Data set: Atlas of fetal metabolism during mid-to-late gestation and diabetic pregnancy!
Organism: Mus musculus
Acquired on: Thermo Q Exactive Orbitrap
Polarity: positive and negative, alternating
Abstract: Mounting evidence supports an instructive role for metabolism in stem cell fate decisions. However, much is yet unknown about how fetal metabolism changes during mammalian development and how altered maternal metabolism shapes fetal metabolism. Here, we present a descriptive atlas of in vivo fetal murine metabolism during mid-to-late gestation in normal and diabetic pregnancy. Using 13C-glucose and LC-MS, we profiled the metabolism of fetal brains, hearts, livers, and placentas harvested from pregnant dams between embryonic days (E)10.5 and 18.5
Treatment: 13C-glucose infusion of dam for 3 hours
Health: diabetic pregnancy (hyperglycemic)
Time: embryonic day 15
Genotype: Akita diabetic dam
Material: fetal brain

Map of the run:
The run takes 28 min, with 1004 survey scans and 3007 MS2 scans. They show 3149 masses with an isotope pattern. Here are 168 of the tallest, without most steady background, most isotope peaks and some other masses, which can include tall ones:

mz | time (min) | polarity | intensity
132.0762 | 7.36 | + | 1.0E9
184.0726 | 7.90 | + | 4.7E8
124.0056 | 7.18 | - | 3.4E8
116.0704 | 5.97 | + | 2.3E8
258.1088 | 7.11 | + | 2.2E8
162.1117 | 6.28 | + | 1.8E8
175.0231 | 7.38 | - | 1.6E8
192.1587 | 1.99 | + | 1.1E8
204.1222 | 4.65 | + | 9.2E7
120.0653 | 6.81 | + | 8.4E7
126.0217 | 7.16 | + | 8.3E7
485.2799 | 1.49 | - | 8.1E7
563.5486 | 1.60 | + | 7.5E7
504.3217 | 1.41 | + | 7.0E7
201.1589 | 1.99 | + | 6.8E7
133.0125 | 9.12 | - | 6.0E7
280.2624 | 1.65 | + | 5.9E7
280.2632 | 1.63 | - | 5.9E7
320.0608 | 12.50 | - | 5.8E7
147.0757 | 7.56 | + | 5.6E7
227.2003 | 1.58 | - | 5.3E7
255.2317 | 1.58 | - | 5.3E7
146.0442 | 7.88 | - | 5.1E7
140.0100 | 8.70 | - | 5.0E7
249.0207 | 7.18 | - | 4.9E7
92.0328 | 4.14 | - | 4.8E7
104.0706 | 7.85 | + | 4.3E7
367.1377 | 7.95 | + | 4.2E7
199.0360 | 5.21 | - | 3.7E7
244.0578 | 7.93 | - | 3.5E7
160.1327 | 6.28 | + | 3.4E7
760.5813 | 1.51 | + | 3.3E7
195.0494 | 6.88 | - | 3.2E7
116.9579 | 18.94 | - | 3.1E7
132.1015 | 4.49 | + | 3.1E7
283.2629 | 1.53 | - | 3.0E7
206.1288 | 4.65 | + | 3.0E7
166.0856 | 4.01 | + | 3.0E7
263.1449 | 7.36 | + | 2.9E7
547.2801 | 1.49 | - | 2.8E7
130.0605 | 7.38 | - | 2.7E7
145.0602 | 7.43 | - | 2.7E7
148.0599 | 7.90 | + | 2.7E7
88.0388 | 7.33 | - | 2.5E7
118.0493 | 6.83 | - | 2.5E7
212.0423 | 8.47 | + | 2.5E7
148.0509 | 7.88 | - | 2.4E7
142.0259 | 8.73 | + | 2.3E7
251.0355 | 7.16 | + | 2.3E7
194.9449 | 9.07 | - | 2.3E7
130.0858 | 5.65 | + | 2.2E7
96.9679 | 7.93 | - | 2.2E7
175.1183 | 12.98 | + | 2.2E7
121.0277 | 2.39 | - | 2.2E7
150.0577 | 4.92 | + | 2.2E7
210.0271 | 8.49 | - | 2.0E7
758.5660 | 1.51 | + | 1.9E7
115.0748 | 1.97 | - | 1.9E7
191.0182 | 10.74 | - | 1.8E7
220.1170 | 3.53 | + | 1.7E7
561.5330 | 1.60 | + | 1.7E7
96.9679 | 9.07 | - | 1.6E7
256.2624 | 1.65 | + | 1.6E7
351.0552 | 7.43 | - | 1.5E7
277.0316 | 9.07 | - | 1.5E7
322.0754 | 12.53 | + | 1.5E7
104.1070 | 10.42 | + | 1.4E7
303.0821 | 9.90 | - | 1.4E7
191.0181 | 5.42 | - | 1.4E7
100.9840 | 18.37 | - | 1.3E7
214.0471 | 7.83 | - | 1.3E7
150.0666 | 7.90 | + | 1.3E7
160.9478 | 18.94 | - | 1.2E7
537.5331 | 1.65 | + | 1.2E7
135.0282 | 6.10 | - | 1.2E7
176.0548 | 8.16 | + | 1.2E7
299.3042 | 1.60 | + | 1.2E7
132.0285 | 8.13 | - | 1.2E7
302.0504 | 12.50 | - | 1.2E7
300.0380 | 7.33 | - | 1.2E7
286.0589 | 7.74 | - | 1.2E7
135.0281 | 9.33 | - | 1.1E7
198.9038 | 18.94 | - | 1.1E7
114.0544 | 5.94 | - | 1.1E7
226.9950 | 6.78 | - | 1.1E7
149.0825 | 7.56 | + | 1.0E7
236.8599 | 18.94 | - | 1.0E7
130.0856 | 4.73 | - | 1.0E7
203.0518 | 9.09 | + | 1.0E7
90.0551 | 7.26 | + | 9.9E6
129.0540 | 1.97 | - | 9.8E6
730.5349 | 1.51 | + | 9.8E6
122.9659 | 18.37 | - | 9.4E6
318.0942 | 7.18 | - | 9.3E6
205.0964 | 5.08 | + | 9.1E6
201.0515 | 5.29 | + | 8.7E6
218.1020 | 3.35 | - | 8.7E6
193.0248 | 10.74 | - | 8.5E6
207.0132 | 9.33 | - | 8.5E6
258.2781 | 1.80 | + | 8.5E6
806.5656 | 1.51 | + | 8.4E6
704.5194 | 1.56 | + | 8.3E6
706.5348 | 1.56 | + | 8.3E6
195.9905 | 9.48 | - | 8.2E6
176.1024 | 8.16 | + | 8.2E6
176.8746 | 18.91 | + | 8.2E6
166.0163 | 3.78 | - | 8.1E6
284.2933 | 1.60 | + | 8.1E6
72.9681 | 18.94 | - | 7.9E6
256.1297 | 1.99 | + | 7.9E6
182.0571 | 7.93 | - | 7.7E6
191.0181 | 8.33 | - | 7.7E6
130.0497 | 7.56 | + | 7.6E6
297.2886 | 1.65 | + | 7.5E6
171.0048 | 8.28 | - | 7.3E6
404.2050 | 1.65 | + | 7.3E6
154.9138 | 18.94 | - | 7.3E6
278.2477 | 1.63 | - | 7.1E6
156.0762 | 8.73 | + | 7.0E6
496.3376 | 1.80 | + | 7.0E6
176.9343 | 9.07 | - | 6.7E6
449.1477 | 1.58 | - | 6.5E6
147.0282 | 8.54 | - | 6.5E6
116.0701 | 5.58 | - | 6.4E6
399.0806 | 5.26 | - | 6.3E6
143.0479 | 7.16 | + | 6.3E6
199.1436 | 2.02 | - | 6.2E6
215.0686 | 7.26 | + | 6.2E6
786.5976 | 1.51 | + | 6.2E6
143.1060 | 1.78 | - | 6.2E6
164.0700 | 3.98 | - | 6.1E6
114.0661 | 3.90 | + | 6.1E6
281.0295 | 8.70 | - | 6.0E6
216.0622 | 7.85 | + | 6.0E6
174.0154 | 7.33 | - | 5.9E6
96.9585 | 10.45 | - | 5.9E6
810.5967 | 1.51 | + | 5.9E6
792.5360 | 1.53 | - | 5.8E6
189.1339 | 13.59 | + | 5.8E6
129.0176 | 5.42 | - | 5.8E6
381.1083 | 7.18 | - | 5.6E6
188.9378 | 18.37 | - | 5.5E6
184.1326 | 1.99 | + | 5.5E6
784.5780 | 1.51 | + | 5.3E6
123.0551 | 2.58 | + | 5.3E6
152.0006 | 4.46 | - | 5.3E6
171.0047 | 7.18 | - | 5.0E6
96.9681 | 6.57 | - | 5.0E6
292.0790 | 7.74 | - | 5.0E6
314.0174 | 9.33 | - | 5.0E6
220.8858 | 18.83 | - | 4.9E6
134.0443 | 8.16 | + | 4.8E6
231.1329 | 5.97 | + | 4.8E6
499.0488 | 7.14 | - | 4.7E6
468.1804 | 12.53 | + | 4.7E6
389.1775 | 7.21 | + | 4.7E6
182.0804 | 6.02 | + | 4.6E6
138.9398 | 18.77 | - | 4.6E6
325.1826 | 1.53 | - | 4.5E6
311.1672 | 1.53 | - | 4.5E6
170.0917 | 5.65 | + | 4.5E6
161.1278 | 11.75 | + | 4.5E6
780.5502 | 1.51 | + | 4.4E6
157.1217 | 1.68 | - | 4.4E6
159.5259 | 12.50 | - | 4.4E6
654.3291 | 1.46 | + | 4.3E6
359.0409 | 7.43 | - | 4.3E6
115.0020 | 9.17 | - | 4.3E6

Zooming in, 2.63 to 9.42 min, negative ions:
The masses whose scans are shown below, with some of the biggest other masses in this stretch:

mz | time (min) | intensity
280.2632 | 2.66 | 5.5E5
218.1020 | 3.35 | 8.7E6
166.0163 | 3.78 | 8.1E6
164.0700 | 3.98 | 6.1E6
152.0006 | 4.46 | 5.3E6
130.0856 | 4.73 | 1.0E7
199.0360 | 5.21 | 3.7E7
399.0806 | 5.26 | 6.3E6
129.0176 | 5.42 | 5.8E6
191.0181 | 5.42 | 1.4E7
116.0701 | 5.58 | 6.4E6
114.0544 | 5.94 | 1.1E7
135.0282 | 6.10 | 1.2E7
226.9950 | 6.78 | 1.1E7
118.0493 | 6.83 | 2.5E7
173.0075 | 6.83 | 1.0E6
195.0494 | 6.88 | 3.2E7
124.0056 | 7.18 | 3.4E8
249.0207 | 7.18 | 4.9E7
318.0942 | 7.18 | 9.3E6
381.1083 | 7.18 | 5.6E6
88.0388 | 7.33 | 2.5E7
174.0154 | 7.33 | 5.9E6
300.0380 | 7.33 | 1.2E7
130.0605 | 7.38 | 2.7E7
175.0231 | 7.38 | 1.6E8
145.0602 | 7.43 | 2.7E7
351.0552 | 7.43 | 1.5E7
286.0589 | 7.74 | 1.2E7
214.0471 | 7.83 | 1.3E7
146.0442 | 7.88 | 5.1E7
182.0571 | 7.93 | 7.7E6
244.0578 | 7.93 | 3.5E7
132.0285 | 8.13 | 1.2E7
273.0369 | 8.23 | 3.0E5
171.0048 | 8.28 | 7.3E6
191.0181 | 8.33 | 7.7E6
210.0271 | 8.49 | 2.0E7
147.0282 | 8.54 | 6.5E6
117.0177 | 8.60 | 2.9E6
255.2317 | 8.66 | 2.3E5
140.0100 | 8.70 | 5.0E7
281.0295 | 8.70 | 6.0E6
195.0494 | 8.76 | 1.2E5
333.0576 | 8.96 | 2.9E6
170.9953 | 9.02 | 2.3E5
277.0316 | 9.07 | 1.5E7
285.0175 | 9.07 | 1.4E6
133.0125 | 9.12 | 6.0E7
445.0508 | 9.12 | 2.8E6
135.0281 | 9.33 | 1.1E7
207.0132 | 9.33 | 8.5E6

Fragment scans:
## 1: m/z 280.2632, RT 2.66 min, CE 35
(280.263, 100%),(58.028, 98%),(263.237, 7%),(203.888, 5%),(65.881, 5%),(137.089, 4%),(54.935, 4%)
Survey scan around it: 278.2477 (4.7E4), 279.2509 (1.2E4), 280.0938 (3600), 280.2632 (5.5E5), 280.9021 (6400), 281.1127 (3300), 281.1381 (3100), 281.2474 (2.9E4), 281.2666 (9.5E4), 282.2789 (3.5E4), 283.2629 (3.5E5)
The ion is C18H34NO-.

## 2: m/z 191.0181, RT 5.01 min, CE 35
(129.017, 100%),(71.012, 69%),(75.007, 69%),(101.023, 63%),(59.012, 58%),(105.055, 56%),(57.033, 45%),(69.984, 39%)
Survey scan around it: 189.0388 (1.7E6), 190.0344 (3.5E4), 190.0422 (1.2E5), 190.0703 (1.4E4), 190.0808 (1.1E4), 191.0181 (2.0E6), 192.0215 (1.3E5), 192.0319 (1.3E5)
Likely formula C6H8O7 ([M-H]-, ion C6H7O7-). Much of the strong signal is not assigned to this ion.

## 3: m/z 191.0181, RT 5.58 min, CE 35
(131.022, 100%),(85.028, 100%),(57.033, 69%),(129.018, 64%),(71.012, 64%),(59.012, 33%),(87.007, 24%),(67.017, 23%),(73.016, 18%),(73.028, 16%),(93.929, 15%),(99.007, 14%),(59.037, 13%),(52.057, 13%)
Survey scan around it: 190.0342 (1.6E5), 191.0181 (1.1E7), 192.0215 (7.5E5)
Best ion formula, uncertain: C6H7O7-. This scan alone may not settle the call. Much of the strong signal is not assigned to this ion.

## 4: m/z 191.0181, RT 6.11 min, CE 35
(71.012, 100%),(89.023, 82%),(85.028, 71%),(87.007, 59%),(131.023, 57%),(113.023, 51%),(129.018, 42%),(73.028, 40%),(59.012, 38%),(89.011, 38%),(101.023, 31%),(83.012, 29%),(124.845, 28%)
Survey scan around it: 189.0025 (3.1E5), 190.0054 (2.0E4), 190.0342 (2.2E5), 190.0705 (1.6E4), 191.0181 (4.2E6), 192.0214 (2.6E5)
Best ion formula, uncertain: C6H7O7-. This scan alone may not settle the call.

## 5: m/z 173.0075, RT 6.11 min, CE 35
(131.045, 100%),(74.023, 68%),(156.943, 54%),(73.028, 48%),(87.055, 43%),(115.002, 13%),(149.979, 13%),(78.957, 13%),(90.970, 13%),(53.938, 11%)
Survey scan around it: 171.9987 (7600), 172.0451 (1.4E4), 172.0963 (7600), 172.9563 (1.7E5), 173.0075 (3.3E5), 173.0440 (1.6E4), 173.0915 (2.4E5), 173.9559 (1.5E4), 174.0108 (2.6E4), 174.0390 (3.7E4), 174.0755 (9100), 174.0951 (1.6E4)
The ion is C6H5O6-. This scan alone may not settle the call. Much of the strong signal is not assigned to this ion. The spectrum may be mixed.

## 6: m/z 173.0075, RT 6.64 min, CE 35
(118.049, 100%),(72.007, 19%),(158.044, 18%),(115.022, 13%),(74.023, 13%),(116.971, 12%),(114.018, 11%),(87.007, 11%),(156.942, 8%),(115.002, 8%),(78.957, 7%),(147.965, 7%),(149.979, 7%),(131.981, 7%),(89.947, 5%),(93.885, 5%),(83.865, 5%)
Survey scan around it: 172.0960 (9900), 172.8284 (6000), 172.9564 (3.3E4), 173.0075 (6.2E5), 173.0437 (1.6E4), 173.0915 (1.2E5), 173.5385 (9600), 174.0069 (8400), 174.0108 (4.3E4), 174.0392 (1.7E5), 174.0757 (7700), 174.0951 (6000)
The ion is C6H5O6-. This scan alone may not settle the call. Much of the strong signal is not assigned to this ion.

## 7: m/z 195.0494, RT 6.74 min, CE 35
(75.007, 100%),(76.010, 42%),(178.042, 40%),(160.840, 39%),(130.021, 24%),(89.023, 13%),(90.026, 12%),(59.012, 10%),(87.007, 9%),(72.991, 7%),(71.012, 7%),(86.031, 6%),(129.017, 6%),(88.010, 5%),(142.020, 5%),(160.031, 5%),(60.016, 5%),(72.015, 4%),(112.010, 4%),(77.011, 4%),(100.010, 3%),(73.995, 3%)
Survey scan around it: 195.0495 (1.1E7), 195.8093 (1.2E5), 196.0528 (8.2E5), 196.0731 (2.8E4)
The ion is C6H11O7-. Much of the strong signal is not assigned to this ion.

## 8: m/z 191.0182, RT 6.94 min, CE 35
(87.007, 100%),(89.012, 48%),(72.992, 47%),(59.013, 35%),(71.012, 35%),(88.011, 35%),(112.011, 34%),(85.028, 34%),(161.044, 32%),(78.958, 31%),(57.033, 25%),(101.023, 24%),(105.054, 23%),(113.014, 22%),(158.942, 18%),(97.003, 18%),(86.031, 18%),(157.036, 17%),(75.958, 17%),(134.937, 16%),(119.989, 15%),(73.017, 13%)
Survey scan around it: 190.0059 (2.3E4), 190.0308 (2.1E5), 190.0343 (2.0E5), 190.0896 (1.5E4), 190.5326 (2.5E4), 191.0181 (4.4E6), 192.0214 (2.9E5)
Best ion formula, uncertain: C6H7O7-. Much of the strong signal is not assigned to this ion.

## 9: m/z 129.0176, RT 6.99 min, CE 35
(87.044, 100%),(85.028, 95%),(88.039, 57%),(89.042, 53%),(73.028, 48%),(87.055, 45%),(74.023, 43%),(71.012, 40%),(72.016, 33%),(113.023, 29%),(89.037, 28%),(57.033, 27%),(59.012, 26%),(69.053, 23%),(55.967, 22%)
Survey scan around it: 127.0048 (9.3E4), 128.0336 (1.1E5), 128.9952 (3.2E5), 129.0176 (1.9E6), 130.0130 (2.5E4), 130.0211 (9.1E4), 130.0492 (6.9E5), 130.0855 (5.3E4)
Neutral losses: CO2 to 85.028. By mass alone: 113.023 C5H5O3-. Often a marker: 113.023 (hexuronic acid or hexose fragment); isomers are possible.

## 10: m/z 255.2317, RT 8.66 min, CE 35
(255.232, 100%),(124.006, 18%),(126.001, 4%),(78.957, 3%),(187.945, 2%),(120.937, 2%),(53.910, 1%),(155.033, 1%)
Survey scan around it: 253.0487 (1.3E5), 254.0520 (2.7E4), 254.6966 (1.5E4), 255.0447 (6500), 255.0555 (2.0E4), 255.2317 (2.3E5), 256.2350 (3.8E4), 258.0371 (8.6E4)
Likely formula C16H32O2 ([M-H]-, ion C16H31O2-).

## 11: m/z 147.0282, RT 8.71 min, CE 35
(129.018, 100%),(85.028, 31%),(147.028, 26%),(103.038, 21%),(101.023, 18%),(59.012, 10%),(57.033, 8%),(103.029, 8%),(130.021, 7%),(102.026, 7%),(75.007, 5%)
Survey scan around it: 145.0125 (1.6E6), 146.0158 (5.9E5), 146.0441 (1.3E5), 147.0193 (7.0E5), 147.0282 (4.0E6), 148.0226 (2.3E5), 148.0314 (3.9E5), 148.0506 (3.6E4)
The ion is C5H7O5-.

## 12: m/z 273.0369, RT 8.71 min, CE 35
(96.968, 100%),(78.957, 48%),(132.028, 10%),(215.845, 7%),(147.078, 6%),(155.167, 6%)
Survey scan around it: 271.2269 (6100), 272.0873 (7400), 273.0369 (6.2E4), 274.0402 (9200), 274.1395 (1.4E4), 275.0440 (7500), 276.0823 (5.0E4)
The ion is C7H14O9P-. This scan alone may not settle the call. Much of the strong signal is not assigned to this ion.

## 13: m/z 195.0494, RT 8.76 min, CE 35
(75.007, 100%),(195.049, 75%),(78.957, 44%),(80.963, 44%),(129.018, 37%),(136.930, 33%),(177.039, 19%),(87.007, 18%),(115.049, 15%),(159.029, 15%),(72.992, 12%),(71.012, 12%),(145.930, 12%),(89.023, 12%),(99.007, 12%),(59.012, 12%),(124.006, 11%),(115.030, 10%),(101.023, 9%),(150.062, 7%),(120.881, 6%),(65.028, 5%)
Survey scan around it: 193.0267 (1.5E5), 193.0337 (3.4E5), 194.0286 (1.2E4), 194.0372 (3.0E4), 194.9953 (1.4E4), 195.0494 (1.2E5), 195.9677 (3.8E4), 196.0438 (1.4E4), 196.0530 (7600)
Neutral losses: H2O to 177.039, 2 H2O to 159.029.

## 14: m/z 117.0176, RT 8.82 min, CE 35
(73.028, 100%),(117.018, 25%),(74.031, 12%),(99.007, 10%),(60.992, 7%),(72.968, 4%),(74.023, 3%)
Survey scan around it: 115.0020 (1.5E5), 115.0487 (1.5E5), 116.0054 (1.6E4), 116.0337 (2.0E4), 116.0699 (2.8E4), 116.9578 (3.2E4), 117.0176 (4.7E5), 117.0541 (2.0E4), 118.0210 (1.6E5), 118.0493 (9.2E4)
Neutral losses: H2O to 99.007, CO2 to 73.028.

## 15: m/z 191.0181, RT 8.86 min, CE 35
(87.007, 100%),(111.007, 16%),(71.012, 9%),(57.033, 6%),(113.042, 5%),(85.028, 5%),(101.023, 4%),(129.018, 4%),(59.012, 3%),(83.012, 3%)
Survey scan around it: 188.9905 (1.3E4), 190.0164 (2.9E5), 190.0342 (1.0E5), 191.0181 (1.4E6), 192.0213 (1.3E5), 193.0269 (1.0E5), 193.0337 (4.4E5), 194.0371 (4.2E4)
The ion is C6H7O7-. Much of the strong signal is not assigned to this ion.

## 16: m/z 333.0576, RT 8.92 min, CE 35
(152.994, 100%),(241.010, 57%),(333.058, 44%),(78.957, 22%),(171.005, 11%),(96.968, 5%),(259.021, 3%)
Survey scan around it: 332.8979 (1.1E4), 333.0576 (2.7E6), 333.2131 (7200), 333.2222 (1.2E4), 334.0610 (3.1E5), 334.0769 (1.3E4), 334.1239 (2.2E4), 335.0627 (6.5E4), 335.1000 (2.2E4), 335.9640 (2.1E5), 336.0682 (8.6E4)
Best ion formula, uncertain: C9H18O11P-. This ion alone may not settle the call. Much of the strong signal is not assigned to this ion.

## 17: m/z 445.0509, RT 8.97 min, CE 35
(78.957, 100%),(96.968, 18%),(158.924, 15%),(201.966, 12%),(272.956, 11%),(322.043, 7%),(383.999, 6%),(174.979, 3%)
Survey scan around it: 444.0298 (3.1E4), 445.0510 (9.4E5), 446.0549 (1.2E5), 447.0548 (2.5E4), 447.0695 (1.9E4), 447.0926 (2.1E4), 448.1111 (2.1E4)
[M-H]- of C11H20N4O11P2, probably Cdp-ethanolamine, NCCOP(=O)(O)OP(=O)(O)OCC1OC(n2ccc(N)nc2=O)C(O)C1O. Much of the strong signal is not assigned to this ion.

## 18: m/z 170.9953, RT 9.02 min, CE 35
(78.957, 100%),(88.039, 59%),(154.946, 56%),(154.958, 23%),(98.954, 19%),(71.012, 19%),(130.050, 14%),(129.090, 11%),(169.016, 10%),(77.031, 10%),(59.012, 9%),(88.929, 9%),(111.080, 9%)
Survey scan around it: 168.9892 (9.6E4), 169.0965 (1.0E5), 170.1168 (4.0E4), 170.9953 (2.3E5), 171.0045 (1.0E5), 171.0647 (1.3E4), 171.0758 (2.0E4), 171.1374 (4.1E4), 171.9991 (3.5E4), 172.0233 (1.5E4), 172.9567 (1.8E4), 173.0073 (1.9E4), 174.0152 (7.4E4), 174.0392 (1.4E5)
Likely inorganic or metal-containing ion. This scan alone may not settle the call.

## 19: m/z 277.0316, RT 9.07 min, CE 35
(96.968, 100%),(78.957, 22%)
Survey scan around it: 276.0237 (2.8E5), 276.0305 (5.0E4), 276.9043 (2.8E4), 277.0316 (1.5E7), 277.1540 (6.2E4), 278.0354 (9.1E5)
The ion is C6H14O10P-. Much of the strong signal is not assigned to this ion.

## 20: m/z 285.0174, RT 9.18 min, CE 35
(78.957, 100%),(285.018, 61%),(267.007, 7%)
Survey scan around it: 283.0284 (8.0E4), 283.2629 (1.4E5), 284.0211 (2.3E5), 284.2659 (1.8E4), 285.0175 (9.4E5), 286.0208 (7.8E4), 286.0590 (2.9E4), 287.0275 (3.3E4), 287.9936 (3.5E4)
Likely inorganic or metal-containing ion.

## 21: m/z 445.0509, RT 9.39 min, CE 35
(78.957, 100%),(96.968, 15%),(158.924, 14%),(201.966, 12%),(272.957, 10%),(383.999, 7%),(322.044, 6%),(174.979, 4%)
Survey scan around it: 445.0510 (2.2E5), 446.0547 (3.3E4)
[M-H]- of C11H20N4O11P2, probably Cdp-ethanolamine, NCCOP(=O)(O)OP(=O)(O)OCC1OC(n2ccc(N)nc2=O)C(O)C1O. Much of the strong signal is not assigned to this ion.

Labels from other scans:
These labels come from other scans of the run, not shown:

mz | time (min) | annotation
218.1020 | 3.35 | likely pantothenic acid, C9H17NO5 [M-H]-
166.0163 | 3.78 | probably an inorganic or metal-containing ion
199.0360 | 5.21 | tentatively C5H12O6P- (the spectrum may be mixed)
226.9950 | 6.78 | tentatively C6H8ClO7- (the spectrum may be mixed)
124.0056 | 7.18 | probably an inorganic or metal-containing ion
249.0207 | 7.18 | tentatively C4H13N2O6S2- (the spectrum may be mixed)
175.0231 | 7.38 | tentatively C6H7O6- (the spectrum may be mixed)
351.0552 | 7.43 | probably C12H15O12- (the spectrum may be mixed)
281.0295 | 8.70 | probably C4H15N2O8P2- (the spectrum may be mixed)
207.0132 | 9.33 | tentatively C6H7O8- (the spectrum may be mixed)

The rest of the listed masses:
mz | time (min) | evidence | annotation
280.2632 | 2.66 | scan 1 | probably C18H34NO-
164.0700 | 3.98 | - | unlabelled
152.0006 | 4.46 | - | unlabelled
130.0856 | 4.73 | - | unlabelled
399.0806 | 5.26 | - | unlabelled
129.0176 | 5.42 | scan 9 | unlabelled
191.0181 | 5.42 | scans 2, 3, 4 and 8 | probably C6H8O7 [M-H]- (the spectrum may be mixed)
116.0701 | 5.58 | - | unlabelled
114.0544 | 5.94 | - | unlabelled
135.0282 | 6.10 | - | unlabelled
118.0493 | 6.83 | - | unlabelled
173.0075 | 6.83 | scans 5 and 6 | probably C6H5O6- (the spectrum may be mixed)
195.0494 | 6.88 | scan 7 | probably C6H11O7- (the spectrum may be mixed)
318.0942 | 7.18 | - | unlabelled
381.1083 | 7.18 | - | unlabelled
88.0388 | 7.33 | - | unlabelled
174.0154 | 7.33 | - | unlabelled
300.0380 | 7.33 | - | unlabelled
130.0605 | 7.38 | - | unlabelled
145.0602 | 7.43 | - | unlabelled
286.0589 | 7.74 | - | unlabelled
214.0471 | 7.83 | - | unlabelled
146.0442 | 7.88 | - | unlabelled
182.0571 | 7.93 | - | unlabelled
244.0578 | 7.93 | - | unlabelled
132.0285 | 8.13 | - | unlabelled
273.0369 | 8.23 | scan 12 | probably C7H14O9P- (the spectrum may be mixed)
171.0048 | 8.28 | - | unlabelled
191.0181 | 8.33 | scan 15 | probably C6H7O7- (the spectrum may be mixed)
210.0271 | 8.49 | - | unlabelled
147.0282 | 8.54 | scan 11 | probably C5H7O5-
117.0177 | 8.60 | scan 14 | unlabelled
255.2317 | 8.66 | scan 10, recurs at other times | probably C16H32O2 [M-H]- (perhaps background, or a peak's tail)
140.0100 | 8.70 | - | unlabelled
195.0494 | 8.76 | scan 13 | unlabelled
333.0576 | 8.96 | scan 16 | tentatively C9H18O11P- (the spectrum may be mixed)
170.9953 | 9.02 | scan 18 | probably an inorganic or metal-containing ion
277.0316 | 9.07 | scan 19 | probably C6H14O10P- (the spectrum may be mixed)
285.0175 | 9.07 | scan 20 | probably an inorganic or metal-containing ion
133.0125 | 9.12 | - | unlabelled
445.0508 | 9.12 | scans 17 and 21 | likely Cdp-ethanolamine, C11H20N4O11P2 [M-H]- (the spectrum may be mixed)
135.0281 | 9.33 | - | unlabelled